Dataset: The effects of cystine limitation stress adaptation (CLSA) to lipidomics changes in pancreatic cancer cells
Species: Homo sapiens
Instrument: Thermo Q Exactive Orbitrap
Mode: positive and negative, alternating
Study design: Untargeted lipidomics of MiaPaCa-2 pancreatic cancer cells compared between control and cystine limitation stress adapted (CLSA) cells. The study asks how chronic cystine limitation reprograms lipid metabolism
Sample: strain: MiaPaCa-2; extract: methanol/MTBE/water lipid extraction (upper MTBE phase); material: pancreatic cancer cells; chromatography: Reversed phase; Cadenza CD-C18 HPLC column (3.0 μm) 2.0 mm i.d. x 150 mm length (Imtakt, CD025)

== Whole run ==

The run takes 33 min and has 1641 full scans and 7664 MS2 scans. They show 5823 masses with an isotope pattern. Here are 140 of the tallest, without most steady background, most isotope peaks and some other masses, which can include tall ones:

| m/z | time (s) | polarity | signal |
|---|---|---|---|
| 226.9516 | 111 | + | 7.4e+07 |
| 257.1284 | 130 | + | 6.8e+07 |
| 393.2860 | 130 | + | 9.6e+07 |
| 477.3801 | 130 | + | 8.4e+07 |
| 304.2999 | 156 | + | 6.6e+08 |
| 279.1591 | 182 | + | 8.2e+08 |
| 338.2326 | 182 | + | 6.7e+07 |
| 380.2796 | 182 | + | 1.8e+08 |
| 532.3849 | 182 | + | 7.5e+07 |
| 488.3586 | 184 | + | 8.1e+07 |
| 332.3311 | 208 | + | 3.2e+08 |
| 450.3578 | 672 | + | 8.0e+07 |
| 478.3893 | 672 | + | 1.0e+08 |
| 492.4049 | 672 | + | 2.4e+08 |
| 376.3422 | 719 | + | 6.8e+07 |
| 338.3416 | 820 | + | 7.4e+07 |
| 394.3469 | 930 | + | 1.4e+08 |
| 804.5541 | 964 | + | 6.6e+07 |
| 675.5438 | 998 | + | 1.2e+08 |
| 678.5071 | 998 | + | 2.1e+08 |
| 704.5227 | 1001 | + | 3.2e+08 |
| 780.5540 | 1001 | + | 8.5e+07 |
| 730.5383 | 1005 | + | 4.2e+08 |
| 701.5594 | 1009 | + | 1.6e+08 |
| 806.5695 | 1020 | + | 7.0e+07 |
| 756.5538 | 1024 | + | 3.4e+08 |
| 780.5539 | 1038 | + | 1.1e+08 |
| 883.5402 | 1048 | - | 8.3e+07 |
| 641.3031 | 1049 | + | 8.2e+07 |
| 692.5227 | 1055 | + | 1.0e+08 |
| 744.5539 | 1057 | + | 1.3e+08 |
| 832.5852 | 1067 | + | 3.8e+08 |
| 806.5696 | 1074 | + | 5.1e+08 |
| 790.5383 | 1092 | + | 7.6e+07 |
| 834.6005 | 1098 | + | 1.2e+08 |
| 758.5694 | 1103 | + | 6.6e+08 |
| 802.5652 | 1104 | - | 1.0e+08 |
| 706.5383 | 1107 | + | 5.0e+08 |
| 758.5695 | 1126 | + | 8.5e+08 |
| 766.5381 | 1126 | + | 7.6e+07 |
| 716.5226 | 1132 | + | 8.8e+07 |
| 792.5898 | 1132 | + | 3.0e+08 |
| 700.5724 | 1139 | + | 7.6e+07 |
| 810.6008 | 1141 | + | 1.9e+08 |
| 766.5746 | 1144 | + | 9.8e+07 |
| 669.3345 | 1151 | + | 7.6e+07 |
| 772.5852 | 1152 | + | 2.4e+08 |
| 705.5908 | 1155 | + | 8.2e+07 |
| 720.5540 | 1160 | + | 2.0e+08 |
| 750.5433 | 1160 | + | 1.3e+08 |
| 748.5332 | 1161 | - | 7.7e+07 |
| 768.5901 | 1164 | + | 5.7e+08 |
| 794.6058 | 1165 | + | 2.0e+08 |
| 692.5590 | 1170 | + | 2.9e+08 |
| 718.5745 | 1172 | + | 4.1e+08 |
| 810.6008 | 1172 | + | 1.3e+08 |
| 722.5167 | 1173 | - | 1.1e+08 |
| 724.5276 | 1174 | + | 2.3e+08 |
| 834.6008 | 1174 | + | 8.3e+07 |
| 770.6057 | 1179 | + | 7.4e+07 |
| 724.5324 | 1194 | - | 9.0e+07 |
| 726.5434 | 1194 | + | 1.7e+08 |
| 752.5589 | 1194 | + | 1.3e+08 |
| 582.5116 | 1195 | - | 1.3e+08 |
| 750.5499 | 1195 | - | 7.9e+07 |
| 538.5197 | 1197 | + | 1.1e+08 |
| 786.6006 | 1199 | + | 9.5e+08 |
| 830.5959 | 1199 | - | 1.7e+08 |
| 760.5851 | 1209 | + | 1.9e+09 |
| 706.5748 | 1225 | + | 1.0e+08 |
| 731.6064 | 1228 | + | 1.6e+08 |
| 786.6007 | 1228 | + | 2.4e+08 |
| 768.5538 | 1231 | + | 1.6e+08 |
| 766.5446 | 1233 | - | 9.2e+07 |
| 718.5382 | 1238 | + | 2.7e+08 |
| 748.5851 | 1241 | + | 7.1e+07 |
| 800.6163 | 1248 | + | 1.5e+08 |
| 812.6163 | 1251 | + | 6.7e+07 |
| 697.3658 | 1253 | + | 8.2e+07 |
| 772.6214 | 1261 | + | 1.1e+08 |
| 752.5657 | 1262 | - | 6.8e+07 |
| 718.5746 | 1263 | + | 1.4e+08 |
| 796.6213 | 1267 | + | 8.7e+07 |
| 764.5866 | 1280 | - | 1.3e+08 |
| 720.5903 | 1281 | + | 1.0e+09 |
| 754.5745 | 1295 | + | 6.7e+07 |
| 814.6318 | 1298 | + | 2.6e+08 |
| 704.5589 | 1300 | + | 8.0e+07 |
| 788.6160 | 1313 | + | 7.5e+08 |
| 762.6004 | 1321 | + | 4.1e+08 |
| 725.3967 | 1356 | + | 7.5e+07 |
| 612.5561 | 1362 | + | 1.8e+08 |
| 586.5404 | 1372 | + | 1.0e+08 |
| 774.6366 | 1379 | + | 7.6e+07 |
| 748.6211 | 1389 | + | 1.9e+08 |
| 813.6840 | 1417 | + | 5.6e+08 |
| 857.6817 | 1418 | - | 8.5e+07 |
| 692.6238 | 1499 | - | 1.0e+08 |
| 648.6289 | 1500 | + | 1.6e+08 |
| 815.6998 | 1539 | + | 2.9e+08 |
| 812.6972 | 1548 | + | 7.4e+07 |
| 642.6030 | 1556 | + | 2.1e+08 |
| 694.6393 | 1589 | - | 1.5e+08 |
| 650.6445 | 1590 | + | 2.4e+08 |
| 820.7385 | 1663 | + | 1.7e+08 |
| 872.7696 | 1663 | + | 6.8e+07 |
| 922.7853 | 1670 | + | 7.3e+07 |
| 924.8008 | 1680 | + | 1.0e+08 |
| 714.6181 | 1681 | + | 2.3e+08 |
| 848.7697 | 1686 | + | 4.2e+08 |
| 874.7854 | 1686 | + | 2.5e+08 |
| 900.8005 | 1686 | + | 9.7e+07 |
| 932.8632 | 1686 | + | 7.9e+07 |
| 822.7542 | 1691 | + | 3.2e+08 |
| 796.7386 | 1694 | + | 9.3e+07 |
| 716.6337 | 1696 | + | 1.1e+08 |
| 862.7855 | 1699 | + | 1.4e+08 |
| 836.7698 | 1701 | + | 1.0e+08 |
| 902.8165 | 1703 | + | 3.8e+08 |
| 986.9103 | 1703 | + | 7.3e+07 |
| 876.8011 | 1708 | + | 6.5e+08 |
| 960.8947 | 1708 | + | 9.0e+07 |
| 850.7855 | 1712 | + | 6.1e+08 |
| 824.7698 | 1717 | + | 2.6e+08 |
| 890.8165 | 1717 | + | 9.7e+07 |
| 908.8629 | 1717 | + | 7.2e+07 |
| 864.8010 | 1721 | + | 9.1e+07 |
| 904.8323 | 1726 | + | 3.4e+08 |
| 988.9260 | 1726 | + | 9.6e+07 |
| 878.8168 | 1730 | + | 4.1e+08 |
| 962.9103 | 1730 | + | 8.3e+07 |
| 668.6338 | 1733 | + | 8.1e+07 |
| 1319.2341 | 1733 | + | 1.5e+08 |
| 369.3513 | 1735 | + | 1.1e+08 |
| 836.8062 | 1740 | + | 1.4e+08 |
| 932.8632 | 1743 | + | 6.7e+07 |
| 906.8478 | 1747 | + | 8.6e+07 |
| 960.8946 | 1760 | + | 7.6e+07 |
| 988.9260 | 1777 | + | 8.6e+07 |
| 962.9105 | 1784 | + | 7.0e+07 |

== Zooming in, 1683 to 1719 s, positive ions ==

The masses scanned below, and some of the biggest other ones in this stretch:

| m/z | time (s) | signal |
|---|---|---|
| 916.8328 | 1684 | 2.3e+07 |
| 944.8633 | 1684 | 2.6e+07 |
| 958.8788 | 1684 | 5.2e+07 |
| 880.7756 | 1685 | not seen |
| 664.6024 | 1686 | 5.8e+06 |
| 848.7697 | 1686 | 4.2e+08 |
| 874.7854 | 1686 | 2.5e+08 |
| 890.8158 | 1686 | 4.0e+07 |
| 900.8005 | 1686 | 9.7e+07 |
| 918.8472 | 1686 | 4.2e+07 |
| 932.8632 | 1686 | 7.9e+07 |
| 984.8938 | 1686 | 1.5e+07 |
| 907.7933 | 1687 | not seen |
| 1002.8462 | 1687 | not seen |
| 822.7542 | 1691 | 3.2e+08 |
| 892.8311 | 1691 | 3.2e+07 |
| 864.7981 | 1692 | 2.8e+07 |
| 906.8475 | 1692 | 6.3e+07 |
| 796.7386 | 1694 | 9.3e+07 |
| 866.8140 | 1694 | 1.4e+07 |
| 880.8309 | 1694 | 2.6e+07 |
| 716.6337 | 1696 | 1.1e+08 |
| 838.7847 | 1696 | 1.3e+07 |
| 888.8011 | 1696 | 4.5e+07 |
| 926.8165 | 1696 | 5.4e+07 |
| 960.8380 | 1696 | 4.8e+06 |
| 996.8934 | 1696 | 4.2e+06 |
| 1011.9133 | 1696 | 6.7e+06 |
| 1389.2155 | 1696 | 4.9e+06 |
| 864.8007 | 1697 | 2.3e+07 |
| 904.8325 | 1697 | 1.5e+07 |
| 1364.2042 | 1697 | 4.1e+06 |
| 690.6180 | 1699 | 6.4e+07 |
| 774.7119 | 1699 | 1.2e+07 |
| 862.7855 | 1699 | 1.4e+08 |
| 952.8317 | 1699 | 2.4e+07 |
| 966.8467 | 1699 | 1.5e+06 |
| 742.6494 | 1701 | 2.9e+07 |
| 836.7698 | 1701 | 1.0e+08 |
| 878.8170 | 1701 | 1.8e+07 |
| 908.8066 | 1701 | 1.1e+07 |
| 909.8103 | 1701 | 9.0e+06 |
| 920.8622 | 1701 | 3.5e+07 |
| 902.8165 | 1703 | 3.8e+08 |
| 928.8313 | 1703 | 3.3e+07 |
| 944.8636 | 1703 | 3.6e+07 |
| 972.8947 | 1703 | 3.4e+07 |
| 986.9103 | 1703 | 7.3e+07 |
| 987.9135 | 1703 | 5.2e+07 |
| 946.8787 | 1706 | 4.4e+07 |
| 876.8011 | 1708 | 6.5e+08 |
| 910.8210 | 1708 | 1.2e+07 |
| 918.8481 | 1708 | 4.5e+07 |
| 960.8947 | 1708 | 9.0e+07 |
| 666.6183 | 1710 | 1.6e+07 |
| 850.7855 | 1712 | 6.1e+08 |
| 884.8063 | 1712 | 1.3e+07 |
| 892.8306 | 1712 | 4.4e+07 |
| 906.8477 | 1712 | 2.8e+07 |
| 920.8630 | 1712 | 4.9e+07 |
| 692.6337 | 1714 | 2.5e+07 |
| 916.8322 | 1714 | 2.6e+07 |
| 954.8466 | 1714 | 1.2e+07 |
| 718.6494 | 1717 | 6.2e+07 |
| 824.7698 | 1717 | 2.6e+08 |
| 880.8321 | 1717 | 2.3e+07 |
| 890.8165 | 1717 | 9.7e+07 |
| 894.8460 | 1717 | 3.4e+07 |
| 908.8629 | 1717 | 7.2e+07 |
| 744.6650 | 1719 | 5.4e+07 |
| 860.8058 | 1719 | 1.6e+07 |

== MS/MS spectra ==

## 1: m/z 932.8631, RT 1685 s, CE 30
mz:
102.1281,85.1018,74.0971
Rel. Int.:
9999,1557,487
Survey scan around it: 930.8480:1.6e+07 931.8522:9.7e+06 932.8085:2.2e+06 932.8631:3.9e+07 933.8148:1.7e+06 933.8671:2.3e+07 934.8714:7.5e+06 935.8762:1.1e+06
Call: Ion formula probably C59H114NO6+.
Annotated peaks: m/z 85.1018 C6H13+

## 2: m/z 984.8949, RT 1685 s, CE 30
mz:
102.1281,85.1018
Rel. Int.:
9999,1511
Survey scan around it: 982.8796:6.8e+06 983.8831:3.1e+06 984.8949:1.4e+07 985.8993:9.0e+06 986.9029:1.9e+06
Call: Ion formula probably C63H118NO6+.
Annotated peaks: m/z 85.1018 C6H13+

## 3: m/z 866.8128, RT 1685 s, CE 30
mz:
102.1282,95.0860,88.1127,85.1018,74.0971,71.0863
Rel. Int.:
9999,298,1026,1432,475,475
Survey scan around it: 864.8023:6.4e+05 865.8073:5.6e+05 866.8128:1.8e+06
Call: Low-mass fragments fit 102.1282 C6H16N+, 88.1127 C5H14N+, 85.1018 C6H13+.

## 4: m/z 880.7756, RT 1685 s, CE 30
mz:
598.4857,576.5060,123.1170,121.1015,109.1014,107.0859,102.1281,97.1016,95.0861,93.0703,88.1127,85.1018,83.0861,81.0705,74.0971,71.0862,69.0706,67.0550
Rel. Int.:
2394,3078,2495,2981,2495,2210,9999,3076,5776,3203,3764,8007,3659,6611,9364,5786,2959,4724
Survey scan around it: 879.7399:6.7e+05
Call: Ion formula probably C57H102NO5+.
Annotated peaks: m/z 67.0550 C5H7+; m/z 69.0706 C5H9+; m/z 71.0862 C5H11+; m/z 81.0705 C6H9+; m/z 83.0861 C6H11+; m/z 85.1018 C6H13+; m/z 93.0703 C7H9+; m/z 95.0861 C7H11+; m/z 97.1016 C7H13+; m/z 107.0859 C8H11+; m/z 109.1014 C8H13+; m/z 121.1015 C9H13+; m/z 123.1170 C9H15+; m/z 598.4857 C38H64NO4+

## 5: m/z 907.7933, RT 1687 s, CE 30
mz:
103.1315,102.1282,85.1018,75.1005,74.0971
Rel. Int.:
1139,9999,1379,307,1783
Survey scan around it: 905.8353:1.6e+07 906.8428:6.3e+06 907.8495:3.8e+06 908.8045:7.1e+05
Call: Low-mass fragments fit 102.1282 C6H16N+, 85.1018 C6H13+, 74.0971 C4H12N+.

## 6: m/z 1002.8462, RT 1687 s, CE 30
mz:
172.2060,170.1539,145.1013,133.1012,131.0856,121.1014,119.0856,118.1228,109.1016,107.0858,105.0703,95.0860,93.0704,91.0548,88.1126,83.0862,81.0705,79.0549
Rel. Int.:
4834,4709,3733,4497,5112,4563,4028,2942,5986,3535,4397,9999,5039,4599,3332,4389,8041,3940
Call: Composition C65H112NO6+; not identified further. Likely class: Glycerolipids.
Annotated peaks: m/z 79.0549 C6H7+; m/z 81.0705 C6H9+; m/z 83.0862 C6H11+; m/z 91.0548 C7H7+; m/z 93.0704 C7H9+; m/z 95.0860 C7H11+; m/z 105.0703 C8H9+; m/z 107.0858 C8H11+; m/z 109.1016 C8H13+; m/z 119.0856 C9H11+; m/z 121.1014 C9H13+; m/z 131.0856 C10H11+; m/z 133.1012 C10H13+; m/z 145.1013 C11H13+; m/z 170.1539 C10H20NO+; m/z 172.2060 C11H26N+

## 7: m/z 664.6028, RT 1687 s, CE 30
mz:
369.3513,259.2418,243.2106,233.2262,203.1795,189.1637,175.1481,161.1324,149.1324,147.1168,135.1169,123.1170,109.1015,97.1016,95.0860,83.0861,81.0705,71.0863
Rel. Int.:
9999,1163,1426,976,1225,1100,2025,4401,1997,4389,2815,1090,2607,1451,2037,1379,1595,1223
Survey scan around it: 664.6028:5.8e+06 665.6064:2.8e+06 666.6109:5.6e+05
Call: Lipid: CE 18:3 (C45H74O2, [M+NH4]+).
Annotated peaks: m/z 71.0863 C5H11+; m/z 81.0705 C6H9+; m/z 83.0861 C6H11+; m/z 95.0860 C7H11+; m/z 97.1016 C7H13+; m/z 109.1015 C8H13+; m/z 123.1170 C9H15+; m/z 135.1169 C10H15+; m/z 147.1168 C11H15+; m/z 149.1324 C11H17+; m/z 161.1324 C12H17+; m/z 175.1481 C13H19+; m/z 189.1637 C14H21+; m/z 203.1795 C15H23+; m/z 233.2262 C17H29+; m/z 243.2106 C18H27+; m/z 259.2418 C19H31+; m/z 369.3513 C27H45+

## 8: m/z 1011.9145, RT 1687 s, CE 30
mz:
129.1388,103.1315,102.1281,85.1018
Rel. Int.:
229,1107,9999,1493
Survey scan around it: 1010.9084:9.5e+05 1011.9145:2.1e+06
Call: Low-mass fragments fit 102.1281 C6H16N+, 85.1018 C6H13+.

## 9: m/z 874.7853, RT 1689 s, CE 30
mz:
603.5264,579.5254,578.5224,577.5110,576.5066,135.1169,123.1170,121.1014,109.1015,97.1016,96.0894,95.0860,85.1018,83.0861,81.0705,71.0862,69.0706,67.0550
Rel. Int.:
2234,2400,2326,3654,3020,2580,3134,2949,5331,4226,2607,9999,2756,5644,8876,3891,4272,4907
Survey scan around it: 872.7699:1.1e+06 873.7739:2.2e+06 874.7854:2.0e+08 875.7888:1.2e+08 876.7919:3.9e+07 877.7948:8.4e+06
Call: Composition C55H104NO6+; not identified further. Likely class: Glycerolipids.
Annotated peaks: m/z 67.0550 C5H7+; m/z 69.0706 C5H9+; m/z 71.0862 C5H11+; m/z 81.0705 C6H9+; m/z 83.0861 C6H11+; m/z 85.1018 C6H13+; m/z 95.0860 C7H11+; m/z 97.1016 C7H13+; m/z 109.1015 C8H13+; m/z 121.1014 C9H13+; m/z 123.1170 C9H15+; m/z 135.1169 C10H15+

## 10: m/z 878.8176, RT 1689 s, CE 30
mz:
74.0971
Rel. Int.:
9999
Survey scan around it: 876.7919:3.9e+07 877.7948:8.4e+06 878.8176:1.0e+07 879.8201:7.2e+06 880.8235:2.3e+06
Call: Composition C55H108NO6+; not identified further.

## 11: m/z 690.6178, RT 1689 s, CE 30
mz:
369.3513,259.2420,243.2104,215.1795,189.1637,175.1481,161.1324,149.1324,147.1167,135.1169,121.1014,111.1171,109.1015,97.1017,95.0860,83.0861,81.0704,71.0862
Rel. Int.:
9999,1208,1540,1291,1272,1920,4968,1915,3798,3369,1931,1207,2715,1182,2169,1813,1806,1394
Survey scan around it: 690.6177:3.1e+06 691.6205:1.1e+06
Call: Level 3: CE 20:4 | C47H76O2 | [M+NH4]+.
Annotated peaks: m/z 71.0862 C5H11+; m/z 81.0704 C6H9+; m/z 83.0861 C6H11+; m/z 95.0860 C7H11+; m/z 97.1017 C7H13+; m/z 109.1015 C8H13+; m/z 111.1171 C8H15+; m/z 121.1014 C9H13+; m/z 135.1169 C10H15+; m/z 147.1167 C11H15+; m/z 149.1324 C11H17+; m/z 161.1324 C12H17+; m/z 175.1481 C13H19+; m/z 189.1637 C14H21+; m/z 215.1795 C16H23+; m/z 243.2104 C18H27+; m/z 259.2420 C19H31+; m/z 369.3513 C27H45+

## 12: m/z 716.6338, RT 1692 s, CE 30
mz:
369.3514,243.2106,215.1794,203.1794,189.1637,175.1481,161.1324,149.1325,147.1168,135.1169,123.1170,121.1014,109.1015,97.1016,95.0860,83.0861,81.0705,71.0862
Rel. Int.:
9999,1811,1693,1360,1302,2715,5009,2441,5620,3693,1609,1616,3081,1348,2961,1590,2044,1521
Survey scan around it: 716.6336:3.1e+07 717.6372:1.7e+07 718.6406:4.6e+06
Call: CE 22:5, C49H78O2, [M+NH4]+; cholesteryl ester by its class-specific fragments.
Annotated peaks: m/z 71.0862 C5H11+; m/z 81.0705 C6H9+; m/z 83.0861 C6H11+; m/z 95.0860 C7H11+; m/z 97.1016 C7H13+; m/z 109.1015 C8H13+; m/z 121.1014 C9H13+; m/z 123.1170 C9H15+; m/z 135.1169 C10H15+; m/z 147.1168 C11H15+; m/z 149.1325 C11H17+; m/z 161.1324 C12H17+; m/z 175.1481 C13H19+; m/z 189.1637 C14H21+; m/z 203.1794 C15H23+; m/z 215.1794 C16H23+; m/z 243.2106 C18H27+; m/z 369.3514 C27H45+

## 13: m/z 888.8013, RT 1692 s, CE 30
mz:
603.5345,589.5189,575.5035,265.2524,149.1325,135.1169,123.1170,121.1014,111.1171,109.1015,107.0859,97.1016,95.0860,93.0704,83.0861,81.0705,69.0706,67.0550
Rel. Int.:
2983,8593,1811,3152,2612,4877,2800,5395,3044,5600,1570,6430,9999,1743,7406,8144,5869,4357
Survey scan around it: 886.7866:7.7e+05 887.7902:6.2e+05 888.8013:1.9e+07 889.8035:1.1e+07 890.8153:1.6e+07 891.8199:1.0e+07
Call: Lipid: TG 53:3 (C56H102O6, [M+NH4]+). Sum composition; the individual chains are not resolved.
Annotated peaks: m/z 67.0550 C5H7+; m/z 69.0706 C5H9+; m/z 81.0705 C6H9+; m/z 83.0861 C6H11+; m/z 93.0704 C7H9+; m/z 95.0860 C7H11+; m/z 97.1016 C7H13+; m/z 107.0859 C8H11+; m/z 109.1015 C8H13+; m/z 111.1171 C8H15+; m/z 121.1014 C9H13+; m/z 123.1170 C9H15+; m/z 135.1169 C10H15+; m/z 149.1325 C11H17+; m/z 265.2524 C18H33O+; m/z 575.5035 C37H67O4+; m/z 589.5189 C38H69O4+; m/z 603.5345 C39H71O4+

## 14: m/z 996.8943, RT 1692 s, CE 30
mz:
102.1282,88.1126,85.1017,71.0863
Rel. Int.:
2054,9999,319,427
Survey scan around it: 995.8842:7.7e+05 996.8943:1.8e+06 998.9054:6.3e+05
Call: Ion formula probably C64H118NO6+.
Annotated peaks: m/z 71.0863 C5H11+

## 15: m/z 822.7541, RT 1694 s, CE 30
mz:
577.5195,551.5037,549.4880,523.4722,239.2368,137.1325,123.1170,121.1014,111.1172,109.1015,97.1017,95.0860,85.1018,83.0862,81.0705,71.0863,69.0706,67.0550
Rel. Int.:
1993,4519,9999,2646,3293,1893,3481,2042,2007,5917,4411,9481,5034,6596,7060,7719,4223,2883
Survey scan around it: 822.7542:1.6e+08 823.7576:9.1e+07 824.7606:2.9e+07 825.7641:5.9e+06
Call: [M+NH4]+ of TG 48:1, C51H96O6 (rule-based lipid annotation). Sum composition; the individual chains are not resolved.
Annotated peaks: m/z 67.0550 C5H7+; m/z 69.0706 C5H9+; m/z 71.0863 C5H11+; m/z 81.0705 C6H9+; m/z 83.0862 C6H11+; m/z 85.1018 C6H13+; m/z 95.0860 C7H11+; m/z 97.1017 C7H13+; m/z 109.1015 C8H13+; m/z 111.1172 C8H15+; m/z 121.1014 C9H13+; m/z 123.1170 C9H15+; m/z 137.1325 C10H17+; m/z 239.2368 C16H31O+; m/z 523.4722 C33H63O4+; m/z 549.4880 C35H65O4+; m/z 551.5037 C35H67O4+; m/z 577.5195 C37H69O4+

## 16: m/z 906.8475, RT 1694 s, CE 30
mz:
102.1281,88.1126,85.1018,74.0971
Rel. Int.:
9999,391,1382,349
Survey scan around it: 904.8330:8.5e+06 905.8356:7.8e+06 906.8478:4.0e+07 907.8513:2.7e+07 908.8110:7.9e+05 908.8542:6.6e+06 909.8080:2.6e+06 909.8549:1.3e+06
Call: Ion formula probably C57H112NO6+. Likely class: Glycerolipids.
Annotated peaks: m/z 85.1018 C6H13+

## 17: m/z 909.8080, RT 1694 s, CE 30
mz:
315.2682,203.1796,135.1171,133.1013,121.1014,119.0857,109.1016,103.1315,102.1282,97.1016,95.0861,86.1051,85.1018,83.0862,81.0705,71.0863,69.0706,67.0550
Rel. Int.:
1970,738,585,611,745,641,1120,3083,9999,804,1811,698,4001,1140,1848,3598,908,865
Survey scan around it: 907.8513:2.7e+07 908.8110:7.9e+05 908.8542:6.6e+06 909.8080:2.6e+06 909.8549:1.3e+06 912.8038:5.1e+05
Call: Low-mass fragments fit 135.1171 C10H15+, 133.1013 C10H13+, 121.1014 C9H13+, 119.0857 C9H11+, 109.1016 C8H13+, 102.1282 C6H16N+, 97.1016 C7H13+, 95.0861 C7H11+, 85.1018 C6H13+, 83.0862 C6H11+, 81.0705 C6H9+, 71.0863 C5H11+, 69.0706 C5H9+, 67.0550 C5H7+.

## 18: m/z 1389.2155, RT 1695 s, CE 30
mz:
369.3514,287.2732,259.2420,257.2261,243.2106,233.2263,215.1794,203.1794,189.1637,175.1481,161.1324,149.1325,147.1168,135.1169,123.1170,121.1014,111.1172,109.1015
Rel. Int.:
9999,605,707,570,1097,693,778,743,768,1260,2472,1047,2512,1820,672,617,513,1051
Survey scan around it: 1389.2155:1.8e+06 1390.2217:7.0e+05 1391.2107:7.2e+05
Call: Low-mass fragments fit 161.1324 C12H17+, 149.1325 C11H17+, 147.1168 C11H15+, 135.1169 C10H15+, 123.1170 C9H15+, 121.1014 C9H13+, 111.1172 C8H15+, 109.1015 C8H13+.

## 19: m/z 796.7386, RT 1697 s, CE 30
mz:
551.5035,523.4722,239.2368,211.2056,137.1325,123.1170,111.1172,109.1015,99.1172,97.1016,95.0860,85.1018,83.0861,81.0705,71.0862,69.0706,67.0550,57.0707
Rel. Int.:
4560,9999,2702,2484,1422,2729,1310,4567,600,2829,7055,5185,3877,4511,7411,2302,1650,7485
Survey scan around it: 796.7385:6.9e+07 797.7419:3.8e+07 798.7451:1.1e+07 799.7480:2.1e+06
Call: Lipid: TG 46:0 (C49H94O6, [M+NH4]+). Sum composition; the individual chains are not resolved.
Annotated peaks: m/z 57.0707 C4H9+; m/z 67.0550 C5H7+; m/z 69.0706 C5H9+; m/z 71.0862 C5H11+; m/z 81.0705 C6H9+; m/z 83.0861 C6H11+; m/z 85.1018 C6H13+; m/z 95.0860 C7H11+; m/z 97.1016 C7H13+; m/z 99.1172 C7H15+; m/z 109.1015 C8H13+; m/z 111.1172 C8H15+; m/z 123.1170 C9H15+; m/z 137.1325 C10H17+; m/z 211.2056 C14H27O+; m/z 239.2368 C16H31O+; m/z 523.4722 C33H63O4+; m/z 551.5035 C35H67O4+

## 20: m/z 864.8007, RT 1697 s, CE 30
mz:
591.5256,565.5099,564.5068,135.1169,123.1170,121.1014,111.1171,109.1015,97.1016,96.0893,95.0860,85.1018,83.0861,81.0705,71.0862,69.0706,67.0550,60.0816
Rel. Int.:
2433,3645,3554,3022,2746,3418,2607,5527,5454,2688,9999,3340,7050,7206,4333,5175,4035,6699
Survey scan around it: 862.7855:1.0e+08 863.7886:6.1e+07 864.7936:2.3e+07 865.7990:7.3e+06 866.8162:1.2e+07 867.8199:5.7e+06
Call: Composition C54H106NO6+; not identified further. Likely class: Glycerolipids.
Annotated peaks: m/z 67.0550 C5H7+; m/z 69.0706 C5H9+; m/z 71.0862 C5H11+; m/z 81.0705 C6H9+; m/z 83.0861 C6H11+; m/z 85.1018 C6H13+; m/z 95.0860 C7H11+; m/z 97.1016 C7H13+; m/z 109.1015 C8H13+; m/z 111.1171 C8H15+; m/z 121.1014 C9H13+; m/z 123.1170 C9H15+; m/z 135.1169 C10H15+; m/z 591.5256 C37H69NO4+•

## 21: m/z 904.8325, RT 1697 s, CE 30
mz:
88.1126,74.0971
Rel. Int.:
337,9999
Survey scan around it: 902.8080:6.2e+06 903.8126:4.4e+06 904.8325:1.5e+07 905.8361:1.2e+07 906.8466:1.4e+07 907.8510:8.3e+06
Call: Ion formula probably C57H110NO6+.

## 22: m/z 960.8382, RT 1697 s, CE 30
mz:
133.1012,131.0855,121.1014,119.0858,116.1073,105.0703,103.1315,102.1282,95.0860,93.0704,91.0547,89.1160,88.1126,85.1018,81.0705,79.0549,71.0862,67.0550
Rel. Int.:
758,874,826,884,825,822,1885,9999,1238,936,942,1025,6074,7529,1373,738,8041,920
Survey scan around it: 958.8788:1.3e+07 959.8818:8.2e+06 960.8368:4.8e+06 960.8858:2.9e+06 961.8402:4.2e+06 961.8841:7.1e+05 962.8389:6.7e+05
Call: Ion formula probably C63H110NO5+. Another ion of the same compound would help confirm this.
Annotated peaks: m/z 67.0550 C5H7+; m/z 71.0862 C5H11+; m/z 79.0549 C6H7+; m/z 81.0705 C6H9+; m/z 85.1018 C6H13+; m/z 88.1126 C5H14N+; m/z 91.0547 C7H7+; m/z 93.0704 C7H9+; m/z 95.0860 C7H11+; m/z 102.1282 C6H16N+; m/z 105.0703 C8H9+; m/z 116.1073 C6H14NO+; m/z 119.0858 C9H11+; m/z 121.1014 C9H13+; m/z 131.0855 C10H11+; m/z 133.1012 C10H13+

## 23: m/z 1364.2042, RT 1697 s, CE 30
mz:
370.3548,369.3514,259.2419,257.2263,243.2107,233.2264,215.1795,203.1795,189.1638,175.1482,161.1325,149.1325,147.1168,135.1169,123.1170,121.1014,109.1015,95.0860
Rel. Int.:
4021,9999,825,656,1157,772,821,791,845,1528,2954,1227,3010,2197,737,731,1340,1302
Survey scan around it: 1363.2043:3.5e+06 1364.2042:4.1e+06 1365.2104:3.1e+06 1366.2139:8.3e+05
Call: Low-mass fragments fit 161.1325 C12H17+, 149.1325 C11H17+, 147.1168 C11H15+, 135.1169 C10H15+, 123.1170 C9H15+, 121.1014 C9H13+, 109.1015 C8H13+, 95.0860 C7H11+.

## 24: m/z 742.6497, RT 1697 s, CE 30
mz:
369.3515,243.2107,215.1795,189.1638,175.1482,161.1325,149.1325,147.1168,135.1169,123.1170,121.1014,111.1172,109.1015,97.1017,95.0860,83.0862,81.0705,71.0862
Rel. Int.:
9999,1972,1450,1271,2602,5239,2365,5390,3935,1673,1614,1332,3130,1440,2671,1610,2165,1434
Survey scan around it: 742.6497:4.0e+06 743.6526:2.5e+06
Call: Fragments are those of a cholesteryl ester. Mass fits CE 24:6, C51H80O2, as [M+NH4]+. The chain is known only by its carbons and double bonds.
Annotated peaks: m/z 71.0862 C5H11+; m/z 81.0705 C6H9+; m/z 83.0862 C6H11+; m/z 95.0860 C7H11+; m/z 97.1017 C7H13+; m/z 109.1015 C8H13+; m/z 111.1172 C8H15+; m/z 121.1014 C9H13+; m/z 123.1170 C9H15+; m/z 135.1169 C10H15+; m/z 147.1168 C11H15+; m/z 149.1325 C11H17+; m/z 161.1325 C12H17+; m/z 175.1482 C13H19+; m/z 189.1638 C14H21+; m/z 215.1795 C16H23+; m/z 243.2107 C18H27+; m/z 369.3515 C27H45+

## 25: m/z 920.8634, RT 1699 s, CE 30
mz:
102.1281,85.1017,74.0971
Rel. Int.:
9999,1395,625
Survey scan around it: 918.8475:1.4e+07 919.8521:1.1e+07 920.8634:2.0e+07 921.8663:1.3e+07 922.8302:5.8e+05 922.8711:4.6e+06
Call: Ion formula probably C58H114NO6+.
Annotated peaks: m/z 85.1017 C6H13+

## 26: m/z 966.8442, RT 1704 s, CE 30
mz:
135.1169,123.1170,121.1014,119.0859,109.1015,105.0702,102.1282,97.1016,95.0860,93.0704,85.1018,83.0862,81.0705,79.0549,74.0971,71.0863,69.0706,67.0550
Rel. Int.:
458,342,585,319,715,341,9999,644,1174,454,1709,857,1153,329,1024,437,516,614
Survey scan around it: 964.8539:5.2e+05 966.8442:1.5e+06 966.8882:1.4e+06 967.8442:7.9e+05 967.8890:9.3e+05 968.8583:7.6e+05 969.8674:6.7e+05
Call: Composition C62H112NO6+; not identified further. Likely class: Glycerolipids.
Annotated peaks: m/z 67.0550 C5H7+; m/z 69.0706 C5H9+; m/z 71.0863 C5H11+; m/z 81.0705 C6H9+; m/z 83.0862 C6H11+; m/z 85.1018 C6H13+; m/z 93.0704 C7H9+; m/z 95.0860 C7H11+; m/z 97.1016 C7H13+; m/z 109.1015 C8H13+; m/z 121.1014 C9H13+; m/z 135.1169 C10H15+

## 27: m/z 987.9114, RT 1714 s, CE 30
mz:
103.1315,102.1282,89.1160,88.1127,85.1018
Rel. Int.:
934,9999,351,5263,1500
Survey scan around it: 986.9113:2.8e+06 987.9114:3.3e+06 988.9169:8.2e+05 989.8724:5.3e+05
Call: Ion formula probably C63H120NO6+. Likely class: Glycerolipids. The selected precursor is its M+1 isotope peak.

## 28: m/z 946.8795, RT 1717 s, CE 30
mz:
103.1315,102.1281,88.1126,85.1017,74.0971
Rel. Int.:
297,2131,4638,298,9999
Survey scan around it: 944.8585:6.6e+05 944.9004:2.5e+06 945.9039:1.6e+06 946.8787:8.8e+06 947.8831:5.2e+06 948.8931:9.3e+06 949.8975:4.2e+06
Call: Ion formula probably C60H116NO6+.

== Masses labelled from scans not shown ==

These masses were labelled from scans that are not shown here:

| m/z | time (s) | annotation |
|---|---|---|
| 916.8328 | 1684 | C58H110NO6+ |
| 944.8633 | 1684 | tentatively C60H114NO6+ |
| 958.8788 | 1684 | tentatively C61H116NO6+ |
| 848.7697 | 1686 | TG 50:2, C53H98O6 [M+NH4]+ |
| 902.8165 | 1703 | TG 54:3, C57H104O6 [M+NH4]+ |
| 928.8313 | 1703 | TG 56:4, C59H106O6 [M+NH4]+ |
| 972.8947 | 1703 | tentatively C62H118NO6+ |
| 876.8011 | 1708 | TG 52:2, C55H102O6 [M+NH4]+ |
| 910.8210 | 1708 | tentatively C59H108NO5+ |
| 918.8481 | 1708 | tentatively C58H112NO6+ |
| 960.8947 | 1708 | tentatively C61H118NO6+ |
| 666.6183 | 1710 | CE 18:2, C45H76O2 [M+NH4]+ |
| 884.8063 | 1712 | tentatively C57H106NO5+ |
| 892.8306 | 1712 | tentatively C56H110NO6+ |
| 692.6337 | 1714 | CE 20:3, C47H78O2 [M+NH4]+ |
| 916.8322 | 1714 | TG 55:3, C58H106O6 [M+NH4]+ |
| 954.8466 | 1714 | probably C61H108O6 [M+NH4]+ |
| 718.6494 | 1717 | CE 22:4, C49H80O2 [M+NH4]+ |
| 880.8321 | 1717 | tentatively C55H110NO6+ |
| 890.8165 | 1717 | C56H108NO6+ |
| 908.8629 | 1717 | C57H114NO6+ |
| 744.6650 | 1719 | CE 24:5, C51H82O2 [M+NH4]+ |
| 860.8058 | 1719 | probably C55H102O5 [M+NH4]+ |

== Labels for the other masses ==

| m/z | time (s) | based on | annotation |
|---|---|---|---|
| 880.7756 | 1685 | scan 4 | tentatively C57H102NO5+ (not in the survey scan, so doubtful) |
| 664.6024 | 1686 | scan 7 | CE 18:3, C45H74O2 [M+NH4]+ |
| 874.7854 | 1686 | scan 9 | C55H104NO6+ |
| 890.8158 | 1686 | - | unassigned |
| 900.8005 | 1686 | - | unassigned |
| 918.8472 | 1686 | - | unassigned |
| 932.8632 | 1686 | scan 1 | tentatively C59H114NO6+ |
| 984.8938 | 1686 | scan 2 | tentatively C63H118NO6+ |
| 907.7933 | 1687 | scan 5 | unassigned |
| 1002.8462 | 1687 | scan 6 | C65H112NO6+ (not in the survey scan, so doubtful) |
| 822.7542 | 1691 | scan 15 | TG 48:1, C51H96O6 [M+NH4]+ |
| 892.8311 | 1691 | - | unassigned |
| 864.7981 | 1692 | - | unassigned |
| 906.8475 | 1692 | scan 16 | tentatively C57H112NO6+ |
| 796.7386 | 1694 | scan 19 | TG 46:0, C49H94O6 [M+NH4]+ |
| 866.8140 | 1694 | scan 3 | unassigned |
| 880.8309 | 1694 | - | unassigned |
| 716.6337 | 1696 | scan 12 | CE 22:5, C49H78O2 [M+NH4]+ |
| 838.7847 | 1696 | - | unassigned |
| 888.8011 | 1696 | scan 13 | TG 53:3, C56H102O6 [M+NH4]+ |
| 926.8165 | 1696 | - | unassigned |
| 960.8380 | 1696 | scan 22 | tentatively C63H110NO5+ |
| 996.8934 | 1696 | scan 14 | tentatively C64H118NO6+ |
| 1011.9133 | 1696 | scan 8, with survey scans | probably an isotope peak of 1010.9098 |
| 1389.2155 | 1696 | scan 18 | unassigned |
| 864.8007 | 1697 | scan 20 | C54H106NO6+ |
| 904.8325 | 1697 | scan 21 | tentatively C57H110NO6+ |
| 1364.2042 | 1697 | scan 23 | unassigned |
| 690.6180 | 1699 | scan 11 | CE 20:4, C47H76O2 [M+NH4]+ |
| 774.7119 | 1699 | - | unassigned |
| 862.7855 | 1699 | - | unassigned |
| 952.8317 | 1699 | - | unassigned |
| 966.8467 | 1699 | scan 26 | C62H112NO6+ |
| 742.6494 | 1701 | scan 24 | CE 24:6, C51H80O2 [M+NH4]+ |
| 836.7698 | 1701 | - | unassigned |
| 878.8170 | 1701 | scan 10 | C55H108NO6+ |
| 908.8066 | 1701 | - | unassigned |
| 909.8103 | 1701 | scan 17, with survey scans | probably an isotope peak of 908.8066 |
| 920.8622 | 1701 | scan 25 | tentatively C58H114NO6+ |
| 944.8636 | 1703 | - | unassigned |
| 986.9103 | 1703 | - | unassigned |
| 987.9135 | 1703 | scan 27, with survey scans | probably an isotope peak of 986.9103 |
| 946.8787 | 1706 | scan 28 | tentatively C60H116NO6+ |
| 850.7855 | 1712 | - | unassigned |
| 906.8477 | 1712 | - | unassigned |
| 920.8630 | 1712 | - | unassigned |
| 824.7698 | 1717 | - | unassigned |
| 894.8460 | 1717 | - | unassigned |